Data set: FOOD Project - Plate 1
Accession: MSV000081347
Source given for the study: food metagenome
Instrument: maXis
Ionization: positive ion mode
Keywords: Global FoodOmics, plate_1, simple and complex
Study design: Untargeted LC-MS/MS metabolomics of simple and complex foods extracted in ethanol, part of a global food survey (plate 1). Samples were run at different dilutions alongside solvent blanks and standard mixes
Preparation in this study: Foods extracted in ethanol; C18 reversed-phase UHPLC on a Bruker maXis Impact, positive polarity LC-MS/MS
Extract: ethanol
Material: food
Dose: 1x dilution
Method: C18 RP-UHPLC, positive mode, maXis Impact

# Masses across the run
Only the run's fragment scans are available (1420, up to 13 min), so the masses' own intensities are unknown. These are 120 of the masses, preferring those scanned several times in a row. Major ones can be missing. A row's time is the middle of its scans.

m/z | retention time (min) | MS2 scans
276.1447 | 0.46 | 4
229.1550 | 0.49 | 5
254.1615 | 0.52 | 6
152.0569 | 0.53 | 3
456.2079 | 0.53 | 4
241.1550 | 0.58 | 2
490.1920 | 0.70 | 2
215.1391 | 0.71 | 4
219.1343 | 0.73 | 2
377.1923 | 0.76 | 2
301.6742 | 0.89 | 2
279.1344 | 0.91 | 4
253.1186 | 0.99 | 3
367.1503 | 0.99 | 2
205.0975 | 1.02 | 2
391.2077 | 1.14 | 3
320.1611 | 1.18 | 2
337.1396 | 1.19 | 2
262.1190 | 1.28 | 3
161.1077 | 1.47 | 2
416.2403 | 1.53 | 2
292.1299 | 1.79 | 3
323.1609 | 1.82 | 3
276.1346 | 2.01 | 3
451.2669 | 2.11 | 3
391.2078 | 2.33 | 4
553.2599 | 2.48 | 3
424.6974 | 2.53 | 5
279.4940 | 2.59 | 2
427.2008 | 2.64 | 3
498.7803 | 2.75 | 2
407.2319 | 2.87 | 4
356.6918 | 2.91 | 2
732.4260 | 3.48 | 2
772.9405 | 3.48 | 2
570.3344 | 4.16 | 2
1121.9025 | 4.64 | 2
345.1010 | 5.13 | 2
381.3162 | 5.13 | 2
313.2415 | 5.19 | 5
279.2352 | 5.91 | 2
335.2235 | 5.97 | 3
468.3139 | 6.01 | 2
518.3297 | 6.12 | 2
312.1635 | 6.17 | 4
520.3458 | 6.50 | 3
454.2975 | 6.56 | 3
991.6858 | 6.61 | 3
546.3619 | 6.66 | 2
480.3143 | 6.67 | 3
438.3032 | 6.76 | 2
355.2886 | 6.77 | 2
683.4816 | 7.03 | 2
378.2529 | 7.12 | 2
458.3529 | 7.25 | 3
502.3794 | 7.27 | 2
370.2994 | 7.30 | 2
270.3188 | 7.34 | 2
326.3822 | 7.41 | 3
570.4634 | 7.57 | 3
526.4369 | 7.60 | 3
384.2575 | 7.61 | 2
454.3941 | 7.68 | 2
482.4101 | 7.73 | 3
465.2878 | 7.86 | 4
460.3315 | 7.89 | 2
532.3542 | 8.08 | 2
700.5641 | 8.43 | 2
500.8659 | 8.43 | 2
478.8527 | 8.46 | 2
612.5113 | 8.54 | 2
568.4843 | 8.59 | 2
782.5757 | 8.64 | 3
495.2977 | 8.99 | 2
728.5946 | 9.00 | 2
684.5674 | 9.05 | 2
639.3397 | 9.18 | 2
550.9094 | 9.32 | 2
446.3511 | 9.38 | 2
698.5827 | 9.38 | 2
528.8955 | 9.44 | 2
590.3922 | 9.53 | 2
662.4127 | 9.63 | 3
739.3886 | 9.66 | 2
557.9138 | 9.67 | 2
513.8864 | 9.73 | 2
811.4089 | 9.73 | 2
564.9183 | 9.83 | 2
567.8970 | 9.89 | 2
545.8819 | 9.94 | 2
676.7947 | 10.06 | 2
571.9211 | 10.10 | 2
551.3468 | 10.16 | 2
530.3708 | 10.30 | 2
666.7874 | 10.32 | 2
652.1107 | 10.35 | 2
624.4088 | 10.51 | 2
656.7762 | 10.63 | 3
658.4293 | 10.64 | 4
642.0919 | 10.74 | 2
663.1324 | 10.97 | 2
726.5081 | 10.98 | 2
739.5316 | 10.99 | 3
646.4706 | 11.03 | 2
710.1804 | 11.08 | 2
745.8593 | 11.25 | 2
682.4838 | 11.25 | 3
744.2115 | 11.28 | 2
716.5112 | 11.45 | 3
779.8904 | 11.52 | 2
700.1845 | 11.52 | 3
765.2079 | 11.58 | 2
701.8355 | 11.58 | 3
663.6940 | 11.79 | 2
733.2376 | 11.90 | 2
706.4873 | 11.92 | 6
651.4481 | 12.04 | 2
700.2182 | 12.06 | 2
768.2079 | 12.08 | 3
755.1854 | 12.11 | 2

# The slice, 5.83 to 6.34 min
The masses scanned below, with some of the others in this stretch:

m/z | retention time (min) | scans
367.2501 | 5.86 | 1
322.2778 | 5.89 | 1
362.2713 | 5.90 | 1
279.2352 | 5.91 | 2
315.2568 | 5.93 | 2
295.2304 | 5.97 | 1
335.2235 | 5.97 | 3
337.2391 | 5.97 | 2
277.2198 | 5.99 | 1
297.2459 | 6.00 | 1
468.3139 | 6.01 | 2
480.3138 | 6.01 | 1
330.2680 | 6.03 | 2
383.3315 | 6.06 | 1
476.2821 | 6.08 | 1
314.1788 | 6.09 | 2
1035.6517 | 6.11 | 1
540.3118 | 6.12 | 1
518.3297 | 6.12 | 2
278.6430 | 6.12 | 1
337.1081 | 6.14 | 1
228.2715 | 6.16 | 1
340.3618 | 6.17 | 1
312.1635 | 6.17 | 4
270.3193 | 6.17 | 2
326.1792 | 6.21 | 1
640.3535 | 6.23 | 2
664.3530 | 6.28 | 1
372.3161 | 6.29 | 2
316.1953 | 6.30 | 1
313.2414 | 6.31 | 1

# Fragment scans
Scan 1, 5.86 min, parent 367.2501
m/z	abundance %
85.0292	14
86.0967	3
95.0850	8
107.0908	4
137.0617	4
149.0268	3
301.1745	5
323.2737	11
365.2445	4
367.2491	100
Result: Fragments with one fitting formula: 86.0967 C5H12N+, 85.0292 C4H5O2+. Often a marker: 86.0967 (leucine or isoleucine immonium); isomers are possible.

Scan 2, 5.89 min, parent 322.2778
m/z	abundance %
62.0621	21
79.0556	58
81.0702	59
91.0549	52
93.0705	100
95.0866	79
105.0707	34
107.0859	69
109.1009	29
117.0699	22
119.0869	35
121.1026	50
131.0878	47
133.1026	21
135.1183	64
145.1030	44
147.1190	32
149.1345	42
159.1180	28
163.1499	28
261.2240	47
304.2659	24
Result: C20H36NO2+; most likely C20H35NO2 as [M+H]+. No structure assigned. This scan alone may not settle the call.
Assigned peaks:
304.2659 C20H34NO+
261.2240 C18H29O+
159.1180 C12H15+
135.1183 C10H15+
133.1026 C10H13+
121.1026 C9H13+
119.0869 C9H11+
117.0699 C9H9+
109.1009 C8H13+
107.0859 C8H11+
105.0707 C8H9+
95.0866 C7H11+
93.0705 C7H9+
91.0549 C7H7+
81.0702 C6H9+
79.0556 C6H7+

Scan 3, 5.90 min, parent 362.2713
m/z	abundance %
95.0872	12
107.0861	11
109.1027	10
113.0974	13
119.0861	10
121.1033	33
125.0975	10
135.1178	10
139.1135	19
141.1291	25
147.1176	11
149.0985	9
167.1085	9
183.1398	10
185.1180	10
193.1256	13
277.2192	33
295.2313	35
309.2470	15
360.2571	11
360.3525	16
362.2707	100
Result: Fragments with one fitting formula: 147.1176 C11H15+, 135.1178 C10H15+, 125.0975 C8H13O+, 119.0861 C9H11+, 113.0974 C7H13O+, 109.1027 C8H13+, 107.0861 C8H11+.

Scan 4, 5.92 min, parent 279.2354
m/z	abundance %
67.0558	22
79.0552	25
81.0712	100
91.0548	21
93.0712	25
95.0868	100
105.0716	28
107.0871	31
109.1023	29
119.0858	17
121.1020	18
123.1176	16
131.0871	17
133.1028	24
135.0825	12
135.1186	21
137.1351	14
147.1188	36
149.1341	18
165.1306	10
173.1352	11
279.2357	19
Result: Likely the lipid FA 18:3 (C18H30O2, [M+H]+).
Assigned peaks:
149.1341 C11H17+
133.1028 C10H13+
131.0871 C10H11+
123.1176 C9H15+
121.1020 C9H13+
119.0858 C9H11+
109.1023 C8H13+
107.0871 C8H11+
95.0868 C7H11+
93.0712 C7H9+
91.0548 C7H7+
81.0712 C6H9+
79.0552 C6H7+
67.0558 C5H7+

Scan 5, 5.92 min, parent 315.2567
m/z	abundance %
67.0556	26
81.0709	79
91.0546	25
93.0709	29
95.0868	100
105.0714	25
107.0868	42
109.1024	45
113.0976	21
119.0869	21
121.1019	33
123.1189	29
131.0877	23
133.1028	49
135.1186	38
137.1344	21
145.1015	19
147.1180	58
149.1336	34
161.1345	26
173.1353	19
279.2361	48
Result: C18H35O4+; most likely C18H34O4 as [M+H]+. No structure assigned. This scan alone may not settle the call.
Assigned peaks:
149.1336 C11H17+
147.1180 C11H15+
145.1015 C11H13+
133.1028 C10H13+
121.1019 C9H13+
119.0869 C9H11+
113.0976 C7H13O+
109.1024 C8H13+
107.0868 C8H11+
105.0714 C8H9+
95.0868 C7H11+
93.0709 C7H9+
91.0546 C7H7+
81.0709 C6H9+
67.0556 C5H7+
Chance of each structure for C18H34O4 [M+H]+:
18-hydroxy-(9,10)-epoxy-octadecanoate, O=C(O)CCCCCCCC1OC1CCCCCCCCO (0.09)
none of these (0.91)

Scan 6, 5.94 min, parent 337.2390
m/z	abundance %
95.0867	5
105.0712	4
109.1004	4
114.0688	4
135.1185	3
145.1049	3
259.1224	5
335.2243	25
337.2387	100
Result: Comes out with scan 5, and together they fit one molecule, C18H34O4, as [M+H]+ there and [M+Na]+ here. Without that clue: The ion is C20H33O4+. This scan alone may not settle the call.

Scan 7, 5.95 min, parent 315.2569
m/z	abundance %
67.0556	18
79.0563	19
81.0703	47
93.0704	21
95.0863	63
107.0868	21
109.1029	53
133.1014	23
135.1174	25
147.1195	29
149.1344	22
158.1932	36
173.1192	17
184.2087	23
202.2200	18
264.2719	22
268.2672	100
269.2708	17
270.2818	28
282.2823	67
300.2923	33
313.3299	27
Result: Fragments with one fitting formula: 107.0868 C8H11+, 95.0863 C7H11+, 93.0704 C7H9+, 81.0703 C6H9+, 67.0556 C5H7+.

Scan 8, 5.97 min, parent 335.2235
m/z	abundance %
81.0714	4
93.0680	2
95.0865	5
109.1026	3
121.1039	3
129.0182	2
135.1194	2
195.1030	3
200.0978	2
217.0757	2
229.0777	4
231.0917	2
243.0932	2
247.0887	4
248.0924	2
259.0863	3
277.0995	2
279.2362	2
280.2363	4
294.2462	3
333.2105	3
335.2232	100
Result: Ion formula probably C20H31O4+.

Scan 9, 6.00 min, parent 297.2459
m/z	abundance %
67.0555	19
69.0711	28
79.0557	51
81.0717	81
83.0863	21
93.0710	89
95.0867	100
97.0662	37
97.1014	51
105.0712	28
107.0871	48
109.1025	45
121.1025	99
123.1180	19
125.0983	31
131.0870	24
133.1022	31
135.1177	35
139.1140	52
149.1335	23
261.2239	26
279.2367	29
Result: Comes out with scan 5, and together they fit one molecule, C18H34O4, as [M+H]+ there and [M+H-H2O]+ here. Tentatively the lipid FA 18:1;O2 (C18H34O4, [M+H-H2O]+).
Assigned peaks:
261.2239 C18H29O+
149.1335 C11H17+
135.1177 C10H15+
133.1022 C10H13+
131.0870 C10H11+
123.1180 C9H15+
121.1025 C9H13+
109.1025 C8H13+
107.0871 C8H11+
105.0712 C8H9+
97.1014 C7H13+
97.0662 C6H9O+
95.0867 C7H11+
93.0710 C7H9+
83.0863 C6H11+
79.0557 C6H7+
69.0711 C5H9+
67.0555 C5H7+

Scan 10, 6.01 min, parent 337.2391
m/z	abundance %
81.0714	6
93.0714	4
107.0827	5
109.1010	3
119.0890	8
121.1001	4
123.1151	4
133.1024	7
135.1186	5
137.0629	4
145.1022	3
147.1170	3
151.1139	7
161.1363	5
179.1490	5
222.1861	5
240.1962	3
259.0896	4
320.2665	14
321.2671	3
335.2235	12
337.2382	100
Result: Comes out with scan 5, and together they fit one molecule, C18H34O4, as [M+H]+ there and [M+Na]+ here. From this scan alone: The ion is C20H33O4+.

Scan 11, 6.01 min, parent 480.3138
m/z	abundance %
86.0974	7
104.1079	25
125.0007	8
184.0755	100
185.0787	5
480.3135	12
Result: Tentatively the lipid LPC 15:1 (C23H46NO7P, [M+H]+).
Assigned peaks:
480.3135 C23H47NO7P+ precursor
184.0755 C12H10NO+
125.0007 C2H6O4P+
104.1079 C5H14NO+
86.0974 C5H12N+

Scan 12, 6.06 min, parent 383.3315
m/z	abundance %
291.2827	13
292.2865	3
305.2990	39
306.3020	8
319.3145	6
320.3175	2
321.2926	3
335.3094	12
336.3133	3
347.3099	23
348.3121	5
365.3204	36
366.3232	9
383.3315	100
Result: Losses from the precursor: H2O to 365.3204, 2 H2O to 347.3099, CH2O2 + H2O to 319.3145.

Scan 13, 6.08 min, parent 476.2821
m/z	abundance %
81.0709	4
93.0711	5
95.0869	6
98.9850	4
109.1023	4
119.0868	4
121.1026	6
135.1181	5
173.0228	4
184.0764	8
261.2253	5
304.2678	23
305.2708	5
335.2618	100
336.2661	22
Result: Ion formula probably C23H43NO7P+. This scan alone may not settle the call.
Assigned peaks:
184.0764 C12H10NO+
135.1181 C10H15+
121.1026 C9H13+
119.0868 C9H11+
109.1023 C8H13+
98.9850 H4O4P+
95.0869 C7H11+
93.0711 C7H9+
81.0709 C6H9+

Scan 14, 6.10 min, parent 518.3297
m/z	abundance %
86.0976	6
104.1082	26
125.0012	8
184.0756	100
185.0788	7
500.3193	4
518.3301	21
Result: C26H49NO7P+; most likely C26H48NO7P as [M+H]+. No structure assigned.
Assigned peaks:
518.3301 C26H49NO7P+ precursor
184.0756 C12H10NO+
125.0012 C2H6O4P+
104.1082 C5H14NO+
86.0976 C5H12N+

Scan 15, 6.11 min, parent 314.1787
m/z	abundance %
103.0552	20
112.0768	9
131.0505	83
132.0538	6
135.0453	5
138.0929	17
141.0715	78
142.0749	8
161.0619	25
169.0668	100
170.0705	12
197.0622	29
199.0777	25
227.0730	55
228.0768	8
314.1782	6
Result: Ion formula probably C19H24NO3+. This scan alone may not settle the call. Some main peaks are unassigned, so the spectrum may be mixed.

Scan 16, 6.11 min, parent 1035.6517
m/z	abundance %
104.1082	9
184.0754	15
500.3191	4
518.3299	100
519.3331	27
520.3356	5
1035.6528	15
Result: Elutes with scan 14, and together they fit one molecule, C26H48NO7P, as [M+H]+ there and [2M+H]+ here. The ion is then C52H97N2O14P2+.
Assigned peaks:
1035.6528 C52H97N2O14P2+ precursor
184.0754 C12H10NO+
104.1082 C5H14NO+

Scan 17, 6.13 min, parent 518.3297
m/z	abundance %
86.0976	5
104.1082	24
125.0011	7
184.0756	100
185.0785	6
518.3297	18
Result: C26H49NO7P+; most likely C26H48NO7P as [M+H]+. No structure assigned.
Assigned peaks:
518.3297 C26H49NO7P+ precursor
184.0756 C12H10NO+
125.0011 C2H6O4P+
104.1082 C5H14NO+
86.0976 C5H12N+

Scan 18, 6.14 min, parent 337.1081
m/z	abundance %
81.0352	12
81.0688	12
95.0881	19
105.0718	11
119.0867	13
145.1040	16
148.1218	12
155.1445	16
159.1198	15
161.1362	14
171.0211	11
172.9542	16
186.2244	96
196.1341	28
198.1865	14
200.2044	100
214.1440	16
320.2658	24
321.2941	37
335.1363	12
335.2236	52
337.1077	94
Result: Fragments with one fitting formula: 155.1445 C10H19O+, 119.0867 C9H11+.

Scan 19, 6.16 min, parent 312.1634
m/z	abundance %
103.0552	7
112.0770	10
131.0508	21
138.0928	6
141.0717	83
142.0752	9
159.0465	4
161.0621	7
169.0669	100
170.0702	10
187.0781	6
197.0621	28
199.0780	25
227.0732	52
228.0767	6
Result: Ion formula probably C16H26NO3S+.
Assigned peaks:
227.0732 C11H15O3S+
199.0780 C10H15O2S+
197.0621 C10H13O2S+
187.0781 C9H15O2S+
169.0669 C9H13OS+
161.0621 C7H13O2S+
159.0465 C7H11O2S+
138.0928 C8H12NO+
112.0770 C6H10NO+
103.0552 C8H7+

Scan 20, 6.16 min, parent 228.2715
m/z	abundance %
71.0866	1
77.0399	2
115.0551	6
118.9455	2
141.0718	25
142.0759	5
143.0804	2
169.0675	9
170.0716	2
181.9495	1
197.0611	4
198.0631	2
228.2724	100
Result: Fragments with one fitting formula: 71.0866 C5H11+.

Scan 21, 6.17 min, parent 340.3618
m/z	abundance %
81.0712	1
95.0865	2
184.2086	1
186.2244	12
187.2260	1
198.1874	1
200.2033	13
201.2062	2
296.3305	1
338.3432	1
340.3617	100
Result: Fragments with one fitting formula: 95.0865 C7H11+, 81.0712 C6H9+.

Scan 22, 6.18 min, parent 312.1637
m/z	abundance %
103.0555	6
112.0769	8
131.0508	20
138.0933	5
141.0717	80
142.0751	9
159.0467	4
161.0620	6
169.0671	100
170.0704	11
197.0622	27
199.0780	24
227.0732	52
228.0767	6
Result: Ion formula probably C16H26NO3S+.
Assigned peaks:
227.0732 C11H15O3S+
199.0780 C10H15O2S+
197.0622 C10H13O2S+
169.0671 C9H13OS+
161.0620 C7H13O2S+
159.0467 C7H11O2S+
131.0508 C9H7O+
112.0769 C6H10NO+
103.0555 C8H7+

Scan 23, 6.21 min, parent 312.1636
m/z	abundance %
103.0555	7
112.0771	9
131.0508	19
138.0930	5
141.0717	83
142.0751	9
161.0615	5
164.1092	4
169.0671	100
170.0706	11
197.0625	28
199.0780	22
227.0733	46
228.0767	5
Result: Ion formula probably C16H26NO3S+.
Assigned peaks:
227.0733 C11H15O3S+
199.0780 C10H15O2S+
197.0625 C10H13O2S+
169.0671 C9H13OS+
164.1092 C7H18NOS+
138.0930 C8H12NO+
131.0508 C9H7O+
112.0771 C6H10NO+
103.0555 C8H7+

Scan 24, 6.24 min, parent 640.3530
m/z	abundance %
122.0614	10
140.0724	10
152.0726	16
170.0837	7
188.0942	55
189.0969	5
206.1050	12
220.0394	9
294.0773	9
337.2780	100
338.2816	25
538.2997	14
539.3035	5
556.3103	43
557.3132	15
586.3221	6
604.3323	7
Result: C29H55NO12P+; most likely C29H54NO12P as [M+H]+. No structure assigned. This scan alone may not settle the call.
Assigned peaks:
294.0773 C17H12NO4+
122.0614 C7H8NO+
Chance of each structure for C29H54NO12P [M+H]+:
CCCCCC=CCC=CCCCCCCCC(=O)OC(CO)COP(=O)(O)OCCNCC1(O)OCC(O)C(O)C1O (0.14)
CCCCCC=CCC=CCCCCCCCC(=O)OCC(O)COP(=O)(O)OCCNCC1(O)OCC(O)C(O)C1O (0.13)
none of these (0.73)

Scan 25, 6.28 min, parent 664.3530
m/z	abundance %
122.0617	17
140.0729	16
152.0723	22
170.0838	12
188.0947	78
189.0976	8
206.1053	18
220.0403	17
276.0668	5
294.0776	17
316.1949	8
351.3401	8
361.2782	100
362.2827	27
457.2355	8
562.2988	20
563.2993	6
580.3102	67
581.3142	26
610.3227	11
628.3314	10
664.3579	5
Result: C31H55NO12P+; most likely C31H54NO12P as [M+H]+. No structure assigned.
Assigned peaks:
457.2355 C23H38O7P+
294.0776 C17H12NO4+
276.0668 C17H10NO3+
152.0723 C8H10NO2+
Chance of each structure for C31H54NO12P [M+H]+:
CCCCCC=CCC=CCC=CCC=CCCCC(=O)OC(CO)COP(=O)(O)OCCNCC1(O)OCC(O)C(O)C1O (in silico) (0.13)
CCCCCC=CCC=CCC=CCC=CCCCC(=O)OCC(O)COP(=O)(O)OCCNCC1(O)OCC(O)C(O)C1O (in silico) (0.06)
none of these (0.81)

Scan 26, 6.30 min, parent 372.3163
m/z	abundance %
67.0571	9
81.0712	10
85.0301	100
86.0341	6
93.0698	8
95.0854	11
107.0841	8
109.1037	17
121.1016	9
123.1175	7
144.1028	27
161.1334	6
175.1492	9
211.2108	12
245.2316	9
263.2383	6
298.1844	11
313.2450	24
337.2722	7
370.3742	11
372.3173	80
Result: Losses from the precursor: C3H9N to 313.2450. Fragments with one fitting formula: 161.1334 C12H17+, 123.1175 C9H15+, 121.1016 C9H13+, 81.0712 C6H9+.

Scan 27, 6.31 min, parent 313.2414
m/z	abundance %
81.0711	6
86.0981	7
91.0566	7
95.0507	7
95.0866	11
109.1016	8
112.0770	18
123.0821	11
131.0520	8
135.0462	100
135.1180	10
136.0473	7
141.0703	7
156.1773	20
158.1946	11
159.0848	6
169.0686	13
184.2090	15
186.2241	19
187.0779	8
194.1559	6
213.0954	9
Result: Fragments with one fitting formula: 135.1180 C10H15+, 112.0770 C6H10NO+, 109.1016 C8H13+, 95.0866 C7H11+, 95.0507 C6H7O+, 81.0711 C6H9+.

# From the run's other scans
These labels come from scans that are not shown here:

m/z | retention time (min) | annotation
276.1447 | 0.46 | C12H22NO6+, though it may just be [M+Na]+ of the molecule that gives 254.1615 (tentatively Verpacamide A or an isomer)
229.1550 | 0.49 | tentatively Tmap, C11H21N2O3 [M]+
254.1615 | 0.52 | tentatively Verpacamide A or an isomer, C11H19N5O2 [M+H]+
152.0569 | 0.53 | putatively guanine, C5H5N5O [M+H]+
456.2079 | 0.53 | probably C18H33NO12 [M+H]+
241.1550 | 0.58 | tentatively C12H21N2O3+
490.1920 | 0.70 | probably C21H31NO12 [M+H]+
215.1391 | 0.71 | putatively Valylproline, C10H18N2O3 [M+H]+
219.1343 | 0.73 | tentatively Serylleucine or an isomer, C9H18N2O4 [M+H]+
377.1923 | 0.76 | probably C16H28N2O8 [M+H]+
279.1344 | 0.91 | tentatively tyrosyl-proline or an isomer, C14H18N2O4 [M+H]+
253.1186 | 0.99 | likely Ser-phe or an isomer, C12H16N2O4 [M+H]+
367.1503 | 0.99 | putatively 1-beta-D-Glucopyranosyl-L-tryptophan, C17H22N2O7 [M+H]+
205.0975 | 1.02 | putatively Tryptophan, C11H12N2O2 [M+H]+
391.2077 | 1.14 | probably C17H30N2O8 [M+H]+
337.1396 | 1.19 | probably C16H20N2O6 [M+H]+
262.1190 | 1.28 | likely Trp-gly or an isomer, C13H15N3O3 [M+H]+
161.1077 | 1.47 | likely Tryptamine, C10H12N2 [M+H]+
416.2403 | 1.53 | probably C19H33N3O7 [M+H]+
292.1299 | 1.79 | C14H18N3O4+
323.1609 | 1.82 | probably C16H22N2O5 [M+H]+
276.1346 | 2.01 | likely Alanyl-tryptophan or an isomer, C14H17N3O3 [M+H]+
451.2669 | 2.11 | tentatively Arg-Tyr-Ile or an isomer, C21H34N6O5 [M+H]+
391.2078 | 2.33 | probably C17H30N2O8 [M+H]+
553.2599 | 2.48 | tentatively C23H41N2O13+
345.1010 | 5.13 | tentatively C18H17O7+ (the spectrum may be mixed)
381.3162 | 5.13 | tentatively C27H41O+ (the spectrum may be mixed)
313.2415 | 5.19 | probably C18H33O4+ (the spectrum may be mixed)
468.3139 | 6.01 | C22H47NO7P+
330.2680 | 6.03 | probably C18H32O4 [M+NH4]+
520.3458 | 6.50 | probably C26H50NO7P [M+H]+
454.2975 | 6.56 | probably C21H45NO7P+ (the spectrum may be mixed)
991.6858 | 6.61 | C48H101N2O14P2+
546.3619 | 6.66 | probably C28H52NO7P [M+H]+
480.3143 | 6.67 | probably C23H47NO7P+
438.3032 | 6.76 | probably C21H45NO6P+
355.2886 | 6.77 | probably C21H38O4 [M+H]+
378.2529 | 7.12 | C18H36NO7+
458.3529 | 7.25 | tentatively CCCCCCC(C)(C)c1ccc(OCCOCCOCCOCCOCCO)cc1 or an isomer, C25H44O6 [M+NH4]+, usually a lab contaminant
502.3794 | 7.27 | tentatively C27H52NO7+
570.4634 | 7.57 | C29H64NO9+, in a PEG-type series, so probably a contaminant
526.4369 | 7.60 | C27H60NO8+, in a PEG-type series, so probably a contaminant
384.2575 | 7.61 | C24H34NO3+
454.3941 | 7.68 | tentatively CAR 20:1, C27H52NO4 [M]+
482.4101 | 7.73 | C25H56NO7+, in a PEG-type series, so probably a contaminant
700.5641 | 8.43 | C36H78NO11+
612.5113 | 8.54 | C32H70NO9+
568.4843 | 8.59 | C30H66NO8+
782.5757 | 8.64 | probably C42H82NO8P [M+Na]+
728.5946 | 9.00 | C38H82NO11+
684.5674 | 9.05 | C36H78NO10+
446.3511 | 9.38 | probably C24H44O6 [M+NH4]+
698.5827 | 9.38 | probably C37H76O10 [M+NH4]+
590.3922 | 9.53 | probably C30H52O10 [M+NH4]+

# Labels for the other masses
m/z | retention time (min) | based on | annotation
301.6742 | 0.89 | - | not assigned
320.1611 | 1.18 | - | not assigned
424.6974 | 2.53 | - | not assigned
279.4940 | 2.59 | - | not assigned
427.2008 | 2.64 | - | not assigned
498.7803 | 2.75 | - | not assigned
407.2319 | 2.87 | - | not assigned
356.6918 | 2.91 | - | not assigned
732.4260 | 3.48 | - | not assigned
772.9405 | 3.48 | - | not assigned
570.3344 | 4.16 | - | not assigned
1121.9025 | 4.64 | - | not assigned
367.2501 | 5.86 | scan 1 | not assigned
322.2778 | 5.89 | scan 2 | probably C20H35NO2 [M+H]+
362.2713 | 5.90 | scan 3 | not assigned
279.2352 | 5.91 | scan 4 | likely FA 18:3, C18H30O2 [M+H]+
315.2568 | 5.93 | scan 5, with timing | probably [M+H]+ of the molecule that gives 297.2459 (tentatively FA 18:1;O2)
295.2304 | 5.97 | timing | probably [M+H-H2O]+ of the molecule that gives 330.2680 (C18H32O4)
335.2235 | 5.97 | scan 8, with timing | tentatively C20H31O4+, though it may just be [M+Na]+ of the molecule that gives 330.2680 (C18H32O4)
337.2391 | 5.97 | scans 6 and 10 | probably C20H33O4+
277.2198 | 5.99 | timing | probably [M+H-2H2O]+ of the molecule that gives 330.2680 (C18H32O4)
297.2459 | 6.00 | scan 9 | tentatively FA 18:1;O2, C18H34O4 [M+H-H2O]+
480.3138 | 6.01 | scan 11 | tentatively LPC 15:1, C23H46NO7P [M+H]+
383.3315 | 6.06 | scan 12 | not assigned
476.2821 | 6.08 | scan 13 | tentatively C23H43NO7P+
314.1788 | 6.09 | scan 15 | tentatively C19H24NO3+ (the spectrum may be mixed)
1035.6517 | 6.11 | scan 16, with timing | probably [2M+H]+ of the molecule that gives 518.3297 (C26H48NO7P)
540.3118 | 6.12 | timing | probably [M+Na]+ of the molecule that gives 518.3297 (C26H48NO7P)
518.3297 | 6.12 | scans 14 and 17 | probably C26H48NO7P [M+H]+
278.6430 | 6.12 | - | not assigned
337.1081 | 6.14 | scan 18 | not assigned
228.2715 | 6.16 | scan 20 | not assigned
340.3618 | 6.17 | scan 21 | not assigned
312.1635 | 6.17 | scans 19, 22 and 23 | tentatively C16H26NO3S+
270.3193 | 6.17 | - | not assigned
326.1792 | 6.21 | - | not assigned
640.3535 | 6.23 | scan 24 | probably C29H54NO12P [M+H]+
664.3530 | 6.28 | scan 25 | probably C31H54NO12P [M+H]+
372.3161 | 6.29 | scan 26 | not assigned
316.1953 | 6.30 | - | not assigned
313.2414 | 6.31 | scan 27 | not assigned
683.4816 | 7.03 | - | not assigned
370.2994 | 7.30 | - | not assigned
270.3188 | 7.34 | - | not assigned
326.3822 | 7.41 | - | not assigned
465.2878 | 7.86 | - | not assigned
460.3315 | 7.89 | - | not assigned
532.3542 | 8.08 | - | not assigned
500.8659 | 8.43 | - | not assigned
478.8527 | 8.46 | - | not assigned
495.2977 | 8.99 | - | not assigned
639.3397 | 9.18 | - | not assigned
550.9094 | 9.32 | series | likely an ethoxylated polymer, one of a series 44.026 Da apart in neutral mass
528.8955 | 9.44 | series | likely an ethoxylated polymer, one of a series 44.026 Da apart in neutral mass
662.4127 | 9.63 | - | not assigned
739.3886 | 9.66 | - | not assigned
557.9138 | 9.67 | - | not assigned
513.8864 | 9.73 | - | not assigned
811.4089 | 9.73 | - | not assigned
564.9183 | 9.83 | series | likely an ethoxylated polymer, one of a series 44.026 Da apart in neutral mass
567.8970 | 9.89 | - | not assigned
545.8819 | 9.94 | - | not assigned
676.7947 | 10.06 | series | likely an ethoxylated polymer, one of a series 44.026 Da apart in neutral mass
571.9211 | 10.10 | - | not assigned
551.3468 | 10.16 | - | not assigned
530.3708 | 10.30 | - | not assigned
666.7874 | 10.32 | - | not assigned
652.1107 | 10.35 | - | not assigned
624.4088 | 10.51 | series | likely an ethoxylated polymer, one of a series 44.026 Da apart in neutral mass
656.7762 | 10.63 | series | likely an ethoxylated polymer, one of a series 44.026 Da apart in neutral mass
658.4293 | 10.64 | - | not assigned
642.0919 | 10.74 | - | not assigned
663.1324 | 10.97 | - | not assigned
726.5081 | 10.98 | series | likely an ethoxylated polymer, one of a series 44.026 Da apart in neutral mass
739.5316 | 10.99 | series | likely an ethoxylated polymer, one of a series 44.026 Da apart in neutral mass
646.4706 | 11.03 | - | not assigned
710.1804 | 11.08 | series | likely an ethoxylated polymer, one of a series 44.026 Da apart in neutral mass
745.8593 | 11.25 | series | likely an ethoxylated polymer, one of a series 44.026 Da apart in neutral mass
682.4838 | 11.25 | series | likely an ethoxylated polymer, one of a series 44.026 Da apart in neutral mass
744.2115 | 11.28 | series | likely an ethoxylated polymer, one of a series 44.026 Da apart in neutral mass
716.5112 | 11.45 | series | likely an ethoxylated polymer, one of a series 44.026 Da apart in neutral mass
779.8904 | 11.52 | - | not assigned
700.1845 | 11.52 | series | likely an ethoxylated polymer, one of a series 44.026 Da apart in neutral mass
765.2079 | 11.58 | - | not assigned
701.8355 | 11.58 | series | likely an ethoxylated polymer, one of a series 44.026 Da apart in neutral mass
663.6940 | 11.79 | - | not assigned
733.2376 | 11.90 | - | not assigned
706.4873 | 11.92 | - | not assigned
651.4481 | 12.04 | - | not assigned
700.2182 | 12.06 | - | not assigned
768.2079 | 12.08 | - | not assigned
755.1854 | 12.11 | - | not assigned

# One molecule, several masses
- At 6.00 min, 2 masses probably come from one molecule, tentatively FA 18:1;O2 (C18H34O4): 297.2459 [M+H-H2O]+ and 315.2568 [M+H]+.
- At 6.03 min, 3 masses probably come from one molecule, C18H32O4: 330.2680 [M+NH4]+, 295.2304 [M+H-H2O]+ and 277.2198 [M+H-2H2O]+.
- At 6.12 min, 3 masses probably come from one molecule, C26H48NO7P: 518.3297 [M+H]+, 540.3118 [M+Na]+ and 1035.6517 [2M+H]+.